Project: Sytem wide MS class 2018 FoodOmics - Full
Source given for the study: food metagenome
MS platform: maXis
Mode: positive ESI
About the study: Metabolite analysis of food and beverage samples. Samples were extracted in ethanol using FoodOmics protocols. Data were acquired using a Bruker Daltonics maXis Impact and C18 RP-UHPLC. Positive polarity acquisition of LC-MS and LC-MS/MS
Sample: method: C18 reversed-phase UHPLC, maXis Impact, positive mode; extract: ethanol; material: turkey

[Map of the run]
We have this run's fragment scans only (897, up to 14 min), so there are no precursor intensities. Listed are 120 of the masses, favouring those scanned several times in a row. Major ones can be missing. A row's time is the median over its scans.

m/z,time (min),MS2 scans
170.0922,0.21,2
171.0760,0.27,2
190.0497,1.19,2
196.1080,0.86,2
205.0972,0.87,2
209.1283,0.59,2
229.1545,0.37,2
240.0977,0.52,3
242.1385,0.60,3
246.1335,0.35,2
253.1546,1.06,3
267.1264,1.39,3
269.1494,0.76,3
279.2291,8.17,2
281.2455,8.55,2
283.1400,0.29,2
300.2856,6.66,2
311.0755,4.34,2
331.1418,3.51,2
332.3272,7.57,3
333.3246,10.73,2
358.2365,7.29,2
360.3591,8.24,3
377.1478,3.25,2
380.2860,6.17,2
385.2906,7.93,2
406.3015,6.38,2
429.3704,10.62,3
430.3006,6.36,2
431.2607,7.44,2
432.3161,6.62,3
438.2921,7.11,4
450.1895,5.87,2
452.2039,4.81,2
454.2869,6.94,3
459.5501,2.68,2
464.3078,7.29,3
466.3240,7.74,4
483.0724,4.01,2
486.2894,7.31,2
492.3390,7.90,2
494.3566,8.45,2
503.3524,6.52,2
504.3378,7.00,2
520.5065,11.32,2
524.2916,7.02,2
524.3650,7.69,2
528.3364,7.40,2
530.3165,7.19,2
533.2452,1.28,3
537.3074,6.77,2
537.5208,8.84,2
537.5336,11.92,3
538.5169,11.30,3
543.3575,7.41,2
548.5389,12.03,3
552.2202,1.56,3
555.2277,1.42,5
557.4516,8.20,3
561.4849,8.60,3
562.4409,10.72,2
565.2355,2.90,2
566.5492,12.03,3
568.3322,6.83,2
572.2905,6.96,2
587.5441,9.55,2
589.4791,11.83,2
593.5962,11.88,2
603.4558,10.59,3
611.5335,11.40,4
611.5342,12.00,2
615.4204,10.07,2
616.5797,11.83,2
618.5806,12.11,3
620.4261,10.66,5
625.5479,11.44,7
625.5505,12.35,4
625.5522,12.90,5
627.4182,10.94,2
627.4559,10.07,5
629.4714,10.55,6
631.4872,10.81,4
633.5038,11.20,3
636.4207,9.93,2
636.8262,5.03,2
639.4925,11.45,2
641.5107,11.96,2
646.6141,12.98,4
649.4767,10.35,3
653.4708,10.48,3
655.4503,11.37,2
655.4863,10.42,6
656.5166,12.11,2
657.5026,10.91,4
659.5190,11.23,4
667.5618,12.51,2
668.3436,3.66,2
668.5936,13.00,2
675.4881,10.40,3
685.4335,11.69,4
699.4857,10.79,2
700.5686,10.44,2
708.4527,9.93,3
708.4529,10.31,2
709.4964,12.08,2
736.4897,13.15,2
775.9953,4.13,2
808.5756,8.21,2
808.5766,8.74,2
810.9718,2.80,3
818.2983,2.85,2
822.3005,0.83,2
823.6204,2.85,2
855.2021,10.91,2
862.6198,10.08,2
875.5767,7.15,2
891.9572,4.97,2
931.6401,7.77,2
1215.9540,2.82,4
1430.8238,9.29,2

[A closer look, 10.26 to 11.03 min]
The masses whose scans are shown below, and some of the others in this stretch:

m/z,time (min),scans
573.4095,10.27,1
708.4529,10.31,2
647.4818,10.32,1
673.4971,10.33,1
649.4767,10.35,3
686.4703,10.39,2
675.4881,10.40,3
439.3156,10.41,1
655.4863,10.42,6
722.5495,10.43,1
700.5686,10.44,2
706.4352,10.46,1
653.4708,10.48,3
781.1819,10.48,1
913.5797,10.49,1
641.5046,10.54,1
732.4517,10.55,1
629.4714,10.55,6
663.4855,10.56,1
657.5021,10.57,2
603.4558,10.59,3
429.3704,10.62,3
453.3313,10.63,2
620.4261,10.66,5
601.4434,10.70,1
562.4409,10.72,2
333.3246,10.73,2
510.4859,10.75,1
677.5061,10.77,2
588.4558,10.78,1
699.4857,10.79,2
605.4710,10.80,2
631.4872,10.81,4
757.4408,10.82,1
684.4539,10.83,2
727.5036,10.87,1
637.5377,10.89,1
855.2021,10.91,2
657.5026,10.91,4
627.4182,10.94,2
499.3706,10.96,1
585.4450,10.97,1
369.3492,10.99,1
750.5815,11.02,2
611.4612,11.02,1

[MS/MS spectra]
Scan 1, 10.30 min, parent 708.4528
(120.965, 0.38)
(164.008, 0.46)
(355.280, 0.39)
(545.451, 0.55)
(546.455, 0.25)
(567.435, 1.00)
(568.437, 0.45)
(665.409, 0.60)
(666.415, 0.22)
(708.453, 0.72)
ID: Ion C37H68NNaO8P+, likely [M+Na]+ of C37H68NO8P; structure open. Likely class: Glycerophospholipids.
Peak formulas, by exact mass:
- m/z 665.409 C35H63NaO8P+ (C2H5N lost)
- m/z 708.453 C37H68NNaO8P+ precursor

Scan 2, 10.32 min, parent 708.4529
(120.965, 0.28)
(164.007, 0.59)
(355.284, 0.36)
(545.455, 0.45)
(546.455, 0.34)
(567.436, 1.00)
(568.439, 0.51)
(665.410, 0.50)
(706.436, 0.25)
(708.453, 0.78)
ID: Ion C37H68NNaO8P+, likely [M+Na]+ of C37H68NO8P; structure open. Likely class: Glycerophospholipids.
Peak formulas, by exact mass:
- m/z 164.007 C2H8NNaO4P+
- m/z 665.410 C35H63NaO8P+ (C2H5N lost)
- m/z 708.453 C37H68NNaO8P+ precursor

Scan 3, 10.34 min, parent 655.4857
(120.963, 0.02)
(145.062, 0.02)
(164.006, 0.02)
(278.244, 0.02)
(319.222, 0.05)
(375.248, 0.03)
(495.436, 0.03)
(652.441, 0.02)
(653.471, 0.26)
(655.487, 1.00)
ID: Ion formula probably C39H68NaO6+.

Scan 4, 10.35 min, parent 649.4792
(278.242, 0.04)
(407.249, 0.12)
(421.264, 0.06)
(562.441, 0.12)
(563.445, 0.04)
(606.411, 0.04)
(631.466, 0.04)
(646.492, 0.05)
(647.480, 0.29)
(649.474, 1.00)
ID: Ion formula probably C35H66N2NaO7+. The call may need more than this one scan.
Peak formulas, by exact mass:
- m/z 278.242 C16H33NNaO+
- m/z 407.249 C20H36N2NaO5+
- m/z 421.264 C21H38N2NaO5+
- m/z 631.466 C35H64N2NaO6+ (H2O lost)
- m/z 649.474 C35H66N2NaO7+ precursor
Possible structures for C35H66N2O7 [M+Na]+ (probability):
- 0.07 CCCCCCCCCCCCCCC(=O)OC(CCCCCCC)CCCCCCC(=O)NCC(=O)NC(CO)C(=O)O
- 0.07 CC(C)CCCCCCCCCCCC(=O)OC(CCCCCCCCCC(C)C)CC(=O)NCC(=O)NC(CO)C(=O)O (in silico)
- 0.03 NAGlySer 14:0/16:0, CCCCCCCCCCCCCC(=O)OC(CCCCCCCC)CCCCCCC(=O)NCC(=O)NC(CO)C(=O)O
- 0.83 not listed

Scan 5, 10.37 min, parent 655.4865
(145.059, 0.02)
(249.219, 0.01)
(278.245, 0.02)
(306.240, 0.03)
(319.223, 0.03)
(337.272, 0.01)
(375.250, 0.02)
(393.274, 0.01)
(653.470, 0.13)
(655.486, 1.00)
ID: Ion formula probably C39H68NaO6+.

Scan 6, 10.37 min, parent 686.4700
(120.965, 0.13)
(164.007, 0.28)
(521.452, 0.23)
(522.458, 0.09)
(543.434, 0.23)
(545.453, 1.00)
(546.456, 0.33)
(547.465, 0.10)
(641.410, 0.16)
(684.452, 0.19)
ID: Comes out with scan 1, and together they fit one molecule, C37H68NO8P, as [M+Na]+ there and [M+H]+ here. phosphatidylethanolamine; PE 32:3; C37H68NO8P; [M+H]+.
Peak formulas, by exact mass:
- m/z 521.452 C33H61O4+
- m/z 543.434 C35H59O4+
- m/z 545.453 C35H61O4+
- m/z 547.465 C35H63O4+
- m/z 641.410 C35H62O8P+ (C2H7N lost)

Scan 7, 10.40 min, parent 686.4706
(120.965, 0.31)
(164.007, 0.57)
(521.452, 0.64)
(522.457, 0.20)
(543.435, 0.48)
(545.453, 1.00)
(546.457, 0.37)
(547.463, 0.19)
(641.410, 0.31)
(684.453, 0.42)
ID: Appears at about the same time as scan 1, and together they fit one molecule, C37H68NO8P, as [M+Na]+ there and [M+H]+ here. PE 32:3, C37H68NO8P, [M+H]+; phosphatidylethanolamine by its class-specific fragments.
Peak formulas, by exact mass:
- m/z 521.452 C33H61O4+
- m/z 543.435 C35H59O4+
- m/z 545.453 C35H61O4+
- m/z 641.410 C35H62O8P+ (C2H7N lost)

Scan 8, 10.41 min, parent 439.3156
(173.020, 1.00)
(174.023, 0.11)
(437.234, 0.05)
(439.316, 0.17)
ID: Ion formula probably C27H44NaO3+.

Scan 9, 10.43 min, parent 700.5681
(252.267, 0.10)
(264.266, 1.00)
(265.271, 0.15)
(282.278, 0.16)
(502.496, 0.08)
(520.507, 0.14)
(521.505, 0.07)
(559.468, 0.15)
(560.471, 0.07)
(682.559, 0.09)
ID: [M+H]+ of HexCer 18:1;O2/16:0, C40H77NO8 (rule-based lipid annotation).
Peak formulas, by exact mass:
- m/z 252.267 C17H34N+
- m/z 264.266 C18H34N+
- m/z 282.278 C18H36NO+
- m/z 502.496 C34H64NO+
- m/z 520.507 C34H66NO2+
- m/z 521.505 C38H65+
- m/z 682.559 C40H76NO7+ (H2O lost)

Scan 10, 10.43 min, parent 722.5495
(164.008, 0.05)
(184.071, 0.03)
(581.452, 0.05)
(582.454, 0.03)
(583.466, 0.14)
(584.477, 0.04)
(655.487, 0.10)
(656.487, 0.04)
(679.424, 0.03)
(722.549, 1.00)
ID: Elutes with scan 9, and together they fit one molecule, C40H77NO8, as [M+H]+ there and [M+Na]+ here. Without that clue: Ion formula probably C42H76NO8+. Likely class: Glycerolipids. This scan alone may not settle the call.
Peak formulas, by exact mass:
- m/z 655.487 C41H67O6+
- m/z 656.487 C40H66NO6+
- m/z 722.549 C42H76NO8+ precursor

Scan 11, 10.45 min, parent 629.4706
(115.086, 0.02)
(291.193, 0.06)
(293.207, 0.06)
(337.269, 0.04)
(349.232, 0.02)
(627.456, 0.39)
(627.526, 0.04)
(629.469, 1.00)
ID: Low-mass fragments fit 115.086 C5H11N2O+. Formula candidates: C34H65N2O8+, score 0.09. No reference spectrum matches.

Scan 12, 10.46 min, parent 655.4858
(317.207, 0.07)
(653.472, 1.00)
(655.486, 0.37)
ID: Ion formula probably C39H68NaO6+. This scan alone may not settle the call.

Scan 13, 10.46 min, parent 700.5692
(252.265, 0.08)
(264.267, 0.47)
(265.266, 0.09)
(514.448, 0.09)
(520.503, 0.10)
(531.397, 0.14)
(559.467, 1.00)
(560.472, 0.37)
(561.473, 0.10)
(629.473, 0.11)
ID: HexCer 18:1;O2/16:0, C40H77NO8, [M+H]+; hexosylceramide by its class-specific fragments. Double-bond positions are not determined.
Peak formulas, by exact mass:
- m/z 252.265 C17H34N+
- m/z 264.267 C18H34N+
- m/z 520.503 C34H66NO2+

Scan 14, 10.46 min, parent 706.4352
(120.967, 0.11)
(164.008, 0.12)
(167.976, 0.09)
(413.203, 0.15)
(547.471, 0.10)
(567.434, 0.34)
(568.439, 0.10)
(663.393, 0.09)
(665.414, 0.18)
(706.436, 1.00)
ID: Ion formula probably C37H66NNaO8P+.
Peak formulas, by exact mass:
- m/z 120.967 C2H2O4P+
- m/z 547.471 C35H63O4+
- m/z 663.393 C35H61NaO8P+ (C2H5N lost)
- m/z 706.436 C37H66NNaO8P+ precursor

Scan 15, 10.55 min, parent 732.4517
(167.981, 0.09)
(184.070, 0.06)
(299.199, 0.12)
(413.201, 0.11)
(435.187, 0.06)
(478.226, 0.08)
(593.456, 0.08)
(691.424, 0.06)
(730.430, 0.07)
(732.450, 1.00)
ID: The ion is best explained as C41H67NO8P+.
Peak formulas, by exact mass:
- m/z 184.070 C5H15NO4P+
- m/z 299.199 C20H27O2+
- m/z 435.187 C23H32O6P+
- m/z 478.226 C25H37NO6P+
- m/z 593.456 C39H61O4+
- m/z 691.424 C39H64O8P+ (C2H3N lost)
- m/z 732.450 C41H67NO8P+ precursor

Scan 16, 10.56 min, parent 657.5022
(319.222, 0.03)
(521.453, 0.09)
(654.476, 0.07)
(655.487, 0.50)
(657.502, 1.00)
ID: Ion formula C39H70NaO6+; adduct and structure open.

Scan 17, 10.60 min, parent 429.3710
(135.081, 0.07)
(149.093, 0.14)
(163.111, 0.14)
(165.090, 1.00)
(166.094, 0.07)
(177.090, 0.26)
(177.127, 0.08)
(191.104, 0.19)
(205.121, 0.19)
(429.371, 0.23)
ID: Ion formula C29H49O2+; adduct and structure open. Likely class: Prenol lipids.
Peak formulas, by exact mass:
- m/z 149.093 C10H13O+
- m/z 163.111 C11H15O+
- m/z 165.090 C10H13O2+
- m/z 177.090 C11H13O2+
- m/z 177.127 C12H17O+
- m/z 191.104 C12H15O2+
- m/z 205.121 C13H17O2+
- m/z 429.371 C29H49O2+ precursor
Possible structures (probability):
- 0.12 Cc1c(C)c2c(c(C)c1O)C=CC(C)(CCCC(C)CCCC(C)CCCC(C)C)O2 as [M+H]+
- 0.09 Tocopherylquinone, CC1=C(C)C(=O)C(CCC(C)(O)CCCC(C)CCCC(C)CCCC(C)C)=C(C)C1=O as [M+H-H2O]+
- 0.04 Cc1c(C)c2c(c(C)c1O)CCC(C)(CCCC(C)CCCC(C)CCCC(C)(C)O)O2 as [M+H-H2O]+
- 0.03 13-hydroxy-alpha-tocopherol, Cc1c(C)c2c(c(C)c1O)CCC(C)(CCCC(C)CCCC(C)CCCC(C)CO)O2 as [M+H-H2O]+
- 0.72 not listed

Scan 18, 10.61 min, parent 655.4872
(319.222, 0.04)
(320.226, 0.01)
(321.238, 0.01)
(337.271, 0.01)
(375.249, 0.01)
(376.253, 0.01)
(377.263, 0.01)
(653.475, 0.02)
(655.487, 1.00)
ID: Ion C39H68NaO6+, likely [M+Na]+ of C39H68O6; structure open.

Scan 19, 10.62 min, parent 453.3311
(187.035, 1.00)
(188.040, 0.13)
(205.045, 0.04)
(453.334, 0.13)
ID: Ion formula probably C28H46NaO3+.
Peak formulas, by exact mass:
- m/z 187.035 C9H8NaO3+
- m/z 453.334 C28H46NaO3+ precursor
Possible structures for C28H46O3 [M+Na]+ (probability):
- 0.11 Cc1c(O)cc2c(c1C=O)OC(C)(CCCC(C)CCCC(C)CCCC(C)C)CC2
- 0.10 Cc1cc(O)c(C=O)c2c1OC(C)(CCCC(C)CCCC(C)CCCC(C)C)CC2
- 0.06 CC(=O)c1c(O)ccc2c1OC(C)(CCCC(C)CCCC(C)CCCC(C)C)CC2
- 0.04 CC(=O)c1cc2c(cc1O)OC(C)(CCCC(C)CCCC(C)CCCC(C)C)CC2
- 0.69 not listed

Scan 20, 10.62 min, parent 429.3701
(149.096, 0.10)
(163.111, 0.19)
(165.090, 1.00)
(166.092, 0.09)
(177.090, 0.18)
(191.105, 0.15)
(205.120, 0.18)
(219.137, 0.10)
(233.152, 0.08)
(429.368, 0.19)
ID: Ion formula C29H49O2+; adduct and structure open. Likely class: Prenol lipids.
Peak formulas, by exact mass:
- m/z 149.096 C10H13O+
- m/z 163.111 C11H15O+
- m/z 165.090 C10H13O2+
- m/z 177.090 C11H13O2+
- m/z 191.105 C12H15O2+
- m/z 205.120 C13H17O2+
- m/z 219.137 C14H19O2+
- m/z 233.152 C15H21O2+
- m/z 429.368 C29H49O2+ precursor
Possible structures (probability):
- 0.12 Cc1c(C)c2c(c(C)c1O)C=CC(C)(CCCC(C)CCCC(C)CCCC(C)C)O2 as [M+H]+
- 0.09 Tocopherylquinone, CC1=C(C)C(=O)C(CCC(C)(O)CCCC(C)CCCC(C)CCCC(C)C)=C(C)C1=O as [M+H-H2O]+
- 0.04 Cc1c(C)c2c(c(C)c1O)CCC(C)(CCCC(C)CCCC(C)CCCC(C)(C)O)O2 as [M+H-H2O]+
- 0.03 13-hydroxy-alpha-tocopherol, Cc1c(C)c2c(c(C)c1O)CCC(C)(CCCC(C)CCCC(C)CCCC(C)CO)O2 as [M+H-H2O]+
- 0.72 not listed

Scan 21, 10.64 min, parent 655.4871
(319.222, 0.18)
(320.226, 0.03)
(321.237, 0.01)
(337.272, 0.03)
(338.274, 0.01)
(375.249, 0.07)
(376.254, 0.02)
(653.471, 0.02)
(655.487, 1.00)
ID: Ion C39H68NaO6+, likely [M+Na]+ of C39H68O6; structure open.

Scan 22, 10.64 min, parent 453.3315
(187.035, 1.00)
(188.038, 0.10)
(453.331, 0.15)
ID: Ion formula probably C28H46NaO3+.
Peak formulas, by exact mass:
- m/z 187.035 C9H8NaO3+
- m/z 453.331 C28H46NaO3+ precursor
Possible structures for C28H46O3 [M+Na]+ (probability):
- 0.11 Cc1c(O)cc2c(c1C=O)OC(C)(CCCC(C)CCCC(C)CCCC(C)C)CC2
- 0.10 Cc1cc(O)c(C=O)c2c1OC(C)(CCCC(C)CCCC(C)CCCC(C)C)CC2
- 0.06 CC(=O)c1c(O)ccc2c1OC(C)(CCCC(C)CCCC(C)CCCC(C)C)CC2
- 0.04 CC(=O)c1cc2c(cc1O)OC(C)(CCCC(C)CCCC(C)CCCC(C)C)CC2
- 0.69 not listed

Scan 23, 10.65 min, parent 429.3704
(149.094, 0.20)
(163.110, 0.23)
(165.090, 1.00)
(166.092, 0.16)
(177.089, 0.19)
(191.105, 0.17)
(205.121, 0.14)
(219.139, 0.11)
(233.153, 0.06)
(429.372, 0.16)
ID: Ion formula C29H49O2+; adduct and structure open. Likely class: Prenol lipids.
Peak formulas, by exact mass:
- m/z 149.094 C10H13O+
- m/z 163.110 C11H15O+
- m/z 165.090 C10H13O2+
- m/z 177.089 C11H13O2+
- m/z 191.105 C12H15O2+
- m/z 205.121 C13H17O2+
- m/z 233.153 C15H21O2+
- m/z 429.372 C29H49O2+ precursor
Possible structures (probability):
- 0.12 Cc1c(C)c2c(c(C)c1O)C=CC(C)(CCCC(C)CCCC(C)CCCC(C)C)O2 as [M+H]+
- 0.09 Tocopherylquinone, CC1=C(C)C(=O)C(CCC(C)(O)CCCC(C)CCCC(C)CCCC(C)C)=C(C)C1=O as [M+H-H2O]+
- 0.04 Cc1c(C)c2c(c(C)c1O)CCC(C)(CCCC(C)CCCC(C)CCCC(C)(C)O)O2 as [M+H-H2O]+
- 0.03 13-hydroxy-alpha-tocopherol, Cc1c(C)c2c(c(C)c1O)CCC(C)(CCCC(C)CCCC(C)CCCC(C)CO)O2 as [M+H-H2O]+
- 0.72 not listed

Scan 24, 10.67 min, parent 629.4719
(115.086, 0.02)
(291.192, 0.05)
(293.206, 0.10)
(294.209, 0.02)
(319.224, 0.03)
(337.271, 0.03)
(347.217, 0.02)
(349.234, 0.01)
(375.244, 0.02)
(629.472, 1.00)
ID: Ion formula probably C37H66NaO6+.
Peak formulas, by exact mass:
- m/z 375.244 C21H36NaO4+
- m/z 629.472 C37H66NaO6+ precursor

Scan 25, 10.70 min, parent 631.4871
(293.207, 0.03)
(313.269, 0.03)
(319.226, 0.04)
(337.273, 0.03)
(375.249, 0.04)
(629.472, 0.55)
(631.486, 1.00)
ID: Ion formula C37H68NaO6+; adduct and structure open.

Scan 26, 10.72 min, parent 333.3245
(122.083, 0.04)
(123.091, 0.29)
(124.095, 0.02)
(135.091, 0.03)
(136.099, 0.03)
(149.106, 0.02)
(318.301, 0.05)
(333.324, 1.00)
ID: Ion formula C22H41N2+; adduct and structure open.
Peak formulas, by exact mass:
- m/z 123.091 C7H11N2+
- m/z 135.091 C8H11N2+
- m/z 149.106 C9H13N2+
- m/z 333.324 C22H41N2+ precursor

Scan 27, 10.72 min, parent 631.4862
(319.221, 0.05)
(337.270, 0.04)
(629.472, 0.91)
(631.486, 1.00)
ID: Ion formula C37H68NaO6+; adduct and structure open.

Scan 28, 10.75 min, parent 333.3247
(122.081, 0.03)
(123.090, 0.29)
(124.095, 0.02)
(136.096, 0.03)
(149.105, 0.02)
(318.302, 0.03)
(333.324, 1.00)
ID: Ion formula C22H41N2+; adduct and structure open.
Peak formulas, by exact mass:
- m/z 123.090 C7H11N2+
- m/z 149.105 C9H13N2+
- m/z 333.324 C22H41N2+ precursor

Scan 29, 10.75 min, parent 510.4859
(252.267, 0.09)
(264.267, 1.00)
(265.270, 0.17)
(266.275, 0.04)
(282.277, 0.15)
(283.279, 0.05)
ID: [M+H]+ of Cer 18:1;O2/14:0, C32H63NO3 (rule-based lipid annotation).
Peak formulas, by exact mass:
- m/z 252.267 C17H34N+
- m/z 264.267 C18H34N+
- m/z 282.277 C18H36NO+

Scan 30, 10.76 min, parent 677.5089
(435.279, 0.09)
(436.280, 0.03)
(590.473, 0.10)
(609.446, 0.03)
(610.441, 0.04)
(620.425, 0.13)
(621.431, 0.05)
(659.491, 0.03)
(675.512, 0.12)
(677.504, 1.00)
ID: Ion C37H70N2NaO7+, likely [M+Na]+ of C37H70N2O7; structure open. Likely class: Carboxylic acids and derivatives. This scan alone may not settle the call.
Peak formulas, by exact mass:
- m/z 435.279 C22H40N2NaO5+
- m/z 659.491 C37H68N2NaO6+ (H2O lost)
- m/z 677.504 C37H70N2NaO7+ precursor
Possible structures for C37H70N2O7 [M+Na]+ (probability):
- 0.43 CC(C)CCCCCCCCCCCC(=O)OC(CCCCCCCCCCCC(C)C)CC(=O)NCC(=O)NC(CO)C(=O)O
- 0.06 NAGlySer 15:0/17:0, CCCCCCCCCCCCCCC(=O)OC(CCCCCCCC)CCCCCCCC(=O)NCC(=O)NC(CO)C(=O)O
- 0.04 CCCC(C)CCCCCCCCCC(CC(=O)NCC(=O)NC(CO)C(=O)O)OC(=O)CCCCCCCCCCCC(C)C
- 0.47 not listed

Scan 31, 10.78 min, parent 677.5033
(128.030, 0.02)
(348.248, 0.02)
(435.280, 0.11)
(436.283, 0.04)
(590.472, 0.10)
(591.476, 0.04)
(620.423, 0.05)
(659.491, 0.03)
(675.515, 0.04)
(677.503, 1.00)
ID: Ion C37H70N2NaO7+, likely [M+Na]+ of C37H70N2O7; structure open. Likely class: Carboxylic acids and derivatives.
Peak formulas, by exact mass:
- m/z 128.030 C3H7NNaO3+
- m/z 435.280 C22H40N2NaO5+
- m/z 659.491 C37H68N2NaO6+ (H2O lost)
- m/z 677.503 C37H70N2NaO7+ precursor
Possible structures for C37H70N2O7 [M+Na]+ (probability):
- 0.48 CC(C)CCCCCCCCCCCC(=O)OC(CCCCCCCCCCCC(C)C)CC(=O)NCC(=O)NC(CO)C(=O)O
- 0.07 NAGlySer 15:0/17:0, CCCCCCCCCCCCCCC(=O)OC(CCCCCCCC)CCCCCCCC(=O)NCC(=O)NC(CO)C(=O)O
- 0.05 CCCC(C)CCCCCCCCCC(CC(=O)NCC(=O)NC(CO)C(=O)O)OC(=O)CCCCCCCCCCCC(C)C
- 0.40 not listed

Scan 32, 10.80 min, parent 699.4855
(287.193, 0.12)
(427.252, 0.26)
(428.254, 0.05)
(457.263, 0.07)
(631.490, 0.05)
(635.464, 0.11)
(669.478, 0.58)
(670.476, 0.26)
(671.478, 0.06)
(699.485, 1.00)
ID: Comes out with scan 30, and together they fit one molecule, C37H70N2O7, as [M+Na]+ there and [M+2Na-H]+ here. Going by this scan only: Neutral losses: CH2O to 669.478, CH2O2 + H2O to 635.464. No formula scored well. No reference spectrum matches.

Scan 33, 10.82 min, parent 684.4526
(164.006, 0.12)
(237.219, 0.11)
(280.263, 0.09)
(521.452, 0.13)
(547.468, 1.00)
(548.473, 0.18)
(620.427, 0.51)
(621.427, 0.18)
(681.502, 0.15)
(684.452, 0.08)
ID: Formula candidates: C35H68NNaO8P+, score 0.09. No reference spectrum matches.

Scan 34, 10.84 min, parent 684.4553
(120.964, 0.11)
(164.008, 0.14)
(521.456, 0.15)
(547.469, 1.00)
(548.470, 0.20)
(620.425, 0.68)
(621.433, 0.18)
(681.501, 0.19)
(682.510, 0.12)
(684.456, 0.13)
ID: Formula candidates: C37H67NO8P+, score 0.29. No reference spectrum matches.

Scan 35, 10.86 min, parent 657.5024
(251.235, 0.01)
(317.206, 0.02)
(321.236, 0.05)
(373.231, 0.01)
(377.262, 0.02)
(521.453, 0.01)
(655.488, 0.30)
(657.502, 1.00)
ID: Ion formula C39H70NaO6+; adduct and structure open. This scan alone may not settle the call.

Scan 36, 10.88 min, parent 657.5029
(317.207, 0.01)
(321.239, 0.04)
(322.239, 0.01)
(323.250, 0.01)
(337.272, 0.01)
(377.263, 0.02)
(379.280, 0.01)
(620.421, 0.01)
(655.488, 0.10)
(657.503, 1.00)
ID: Ion formula C39H70NaO6+; adduct and structure open.

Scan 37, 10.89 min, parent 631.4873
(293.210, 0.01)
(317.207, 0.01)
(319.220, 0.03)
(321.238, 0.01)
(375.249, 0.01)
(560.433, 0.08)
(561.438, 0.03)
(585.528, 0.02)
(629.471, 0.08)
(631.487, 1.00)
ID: Ion formula C37H68NaO6+; adduct and structure open. This scan alone may not settle the call.

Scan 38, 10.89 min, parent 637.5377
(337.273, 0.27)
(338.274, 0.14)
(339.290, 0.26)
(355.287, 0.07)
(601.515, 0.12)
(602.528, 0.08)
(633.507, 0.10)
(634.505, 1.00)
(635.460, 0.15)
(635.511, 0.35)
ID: Ion formula probably C39H73O6+. Some main peaks are unassigned, so the spectrum may be mixed.

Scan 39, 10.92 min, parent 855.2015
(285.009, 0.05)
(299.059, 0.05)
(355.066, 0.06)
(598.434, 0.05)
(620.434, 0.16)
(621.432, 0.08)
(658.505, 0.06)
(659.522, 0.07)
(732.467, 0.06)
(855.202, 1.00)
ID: Likely siloxane background ion. This scan alone may not settle the call.

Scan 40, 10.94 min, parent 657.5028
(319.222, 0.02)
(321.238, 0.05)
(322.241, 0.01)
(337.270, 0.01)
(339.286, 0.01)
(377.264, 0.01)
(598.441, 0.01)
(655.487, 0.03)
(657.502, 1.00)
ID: Ion C39H70NaO6+, likely [M+Na]+ of C39H70O6; structure open.

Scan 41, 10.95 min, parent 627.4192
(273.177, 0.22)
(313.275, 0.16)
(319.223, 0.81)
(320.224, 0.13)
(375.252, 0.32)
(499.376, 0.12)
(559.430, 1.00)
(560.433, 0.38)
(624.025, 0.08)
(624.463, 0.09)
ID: No formula scored well. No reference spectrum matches.

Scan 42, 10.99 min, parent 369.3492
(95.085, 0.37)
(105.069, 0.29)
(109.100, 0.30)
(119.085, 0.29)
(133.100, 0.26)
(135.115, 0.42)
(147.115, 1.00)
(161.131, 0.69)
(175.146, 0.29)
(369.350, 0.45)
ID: Ion formula C27H45+; adduct and structure open. Likely class: Steroids and steroid derivatives.
Peak formulas, by exact mass:
- m/z 95.085 C7H11+
- m/z 105.069 C8H9+
- m/z 109.100 C8H13+
- m/z 119.085 C9H11+
- m/z 133.100 C10H13+
- m/z 135.115 C10H15+
- m/z 147.115 C11H15+
- m/z 161.131 C12H17+
- m/z 175.146 C13H19+
- m/z 369.350 C27H45+ precursor

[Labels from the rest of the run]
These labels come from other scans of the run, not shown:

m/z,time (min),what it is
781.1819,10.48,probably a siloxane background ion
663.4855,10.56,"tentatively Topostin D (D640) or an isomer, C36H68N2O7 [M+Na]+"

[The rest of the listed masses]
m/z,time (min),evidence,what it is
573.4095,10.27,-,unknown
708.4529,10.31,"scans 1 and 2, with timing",probably [M+Na]+ of the molecule that gives 686.4703 (PE 32:3)
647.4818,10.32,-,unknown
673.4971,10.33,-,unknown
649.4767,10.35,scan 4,tentatively C35H66N2NaO7+
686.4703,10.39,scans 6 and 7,"PE 32:3, C37H68NO8P [M+H]+"
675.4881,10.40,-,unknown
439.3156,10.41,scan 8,tentatively C27H44NaO3+
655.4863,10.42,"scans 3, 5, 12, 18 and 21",probably C39H68O6 [M+Na]+
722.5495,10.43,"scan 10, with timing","tentatively C42H76NO8+, though it may just be [M+Na]+ of the molecule that gives 700.5686 (HexCer 18:1;O2/16:0)"
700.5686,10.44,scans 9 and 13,"HexCer 18:1;O2/16:0, C40H77NO8 [M+H]+"
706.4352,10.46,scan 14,tentatively C37H66NNaO8P+
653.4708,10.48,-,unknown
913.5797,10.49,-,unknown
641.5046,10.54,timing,probably [M+H]+ of the molecule that gives 663.4855 (tentatively Topostin D (D640) or an isomer)
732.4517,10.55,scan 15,C41H67NO8P+
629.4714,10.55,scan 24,tentatively C37H66NaO6+
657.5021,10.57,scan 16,probably C39H70NaO6+
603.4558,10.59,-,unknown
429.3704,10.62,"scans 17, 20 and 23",C29H49O2+
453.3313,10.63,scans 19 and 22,tentatively C28H46NaO3+
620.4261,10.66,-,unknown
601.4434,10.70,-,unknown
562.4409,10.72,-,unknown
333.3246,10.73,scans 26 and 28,C22H41N2+
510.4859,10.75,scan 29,"Cer 18:1;O2/14:0, C32H63NO3 [M+H]+"
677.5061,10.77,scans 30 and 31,probably C37H70N2O7 [M+Na]+
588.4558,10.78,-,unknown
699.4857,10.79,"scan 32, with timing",probably [M+2Na-H]+ of the molecule that gives 677.5061 (C37H70N2O7)
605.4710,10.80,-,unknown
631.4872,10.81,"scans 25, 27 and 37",probably C37H68NaO6+
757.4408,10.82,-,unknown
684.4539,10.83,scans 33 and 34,unknown
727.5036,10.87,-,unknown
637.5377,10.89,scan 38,tentatively C39H73O6+ (the spectrum may be mixed)
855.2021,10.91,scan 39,probably a siloxane background ion
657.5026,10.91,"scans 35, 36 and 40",probably C39H70O6 [M+Na]+
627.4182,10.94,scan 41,unknown
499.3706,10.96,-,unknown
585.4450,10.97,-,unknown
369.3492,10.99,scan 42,C27H45+
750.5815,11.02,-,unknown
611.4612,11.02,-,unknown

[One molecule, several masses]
- At 10.39 min, 2 masses probably come from one molecule, PE 32:3 (C37H68NO8P): 686.4703 [M+H]+ and 708.4529 [M+Na]+.
- At 10.56 min, 2 masses probably come from one molecule, tentatively Topostin D (D640) or an isomer (C36H68N2O7): 663.4855 [M+Na]+ and 641.5046 [M+H]+.
- At 10.77 min, 2 masses probably come from one molecule, C37H70N2O7: 677.5061 [M+Na]+ and 699.4857 [M+2Na-H]+.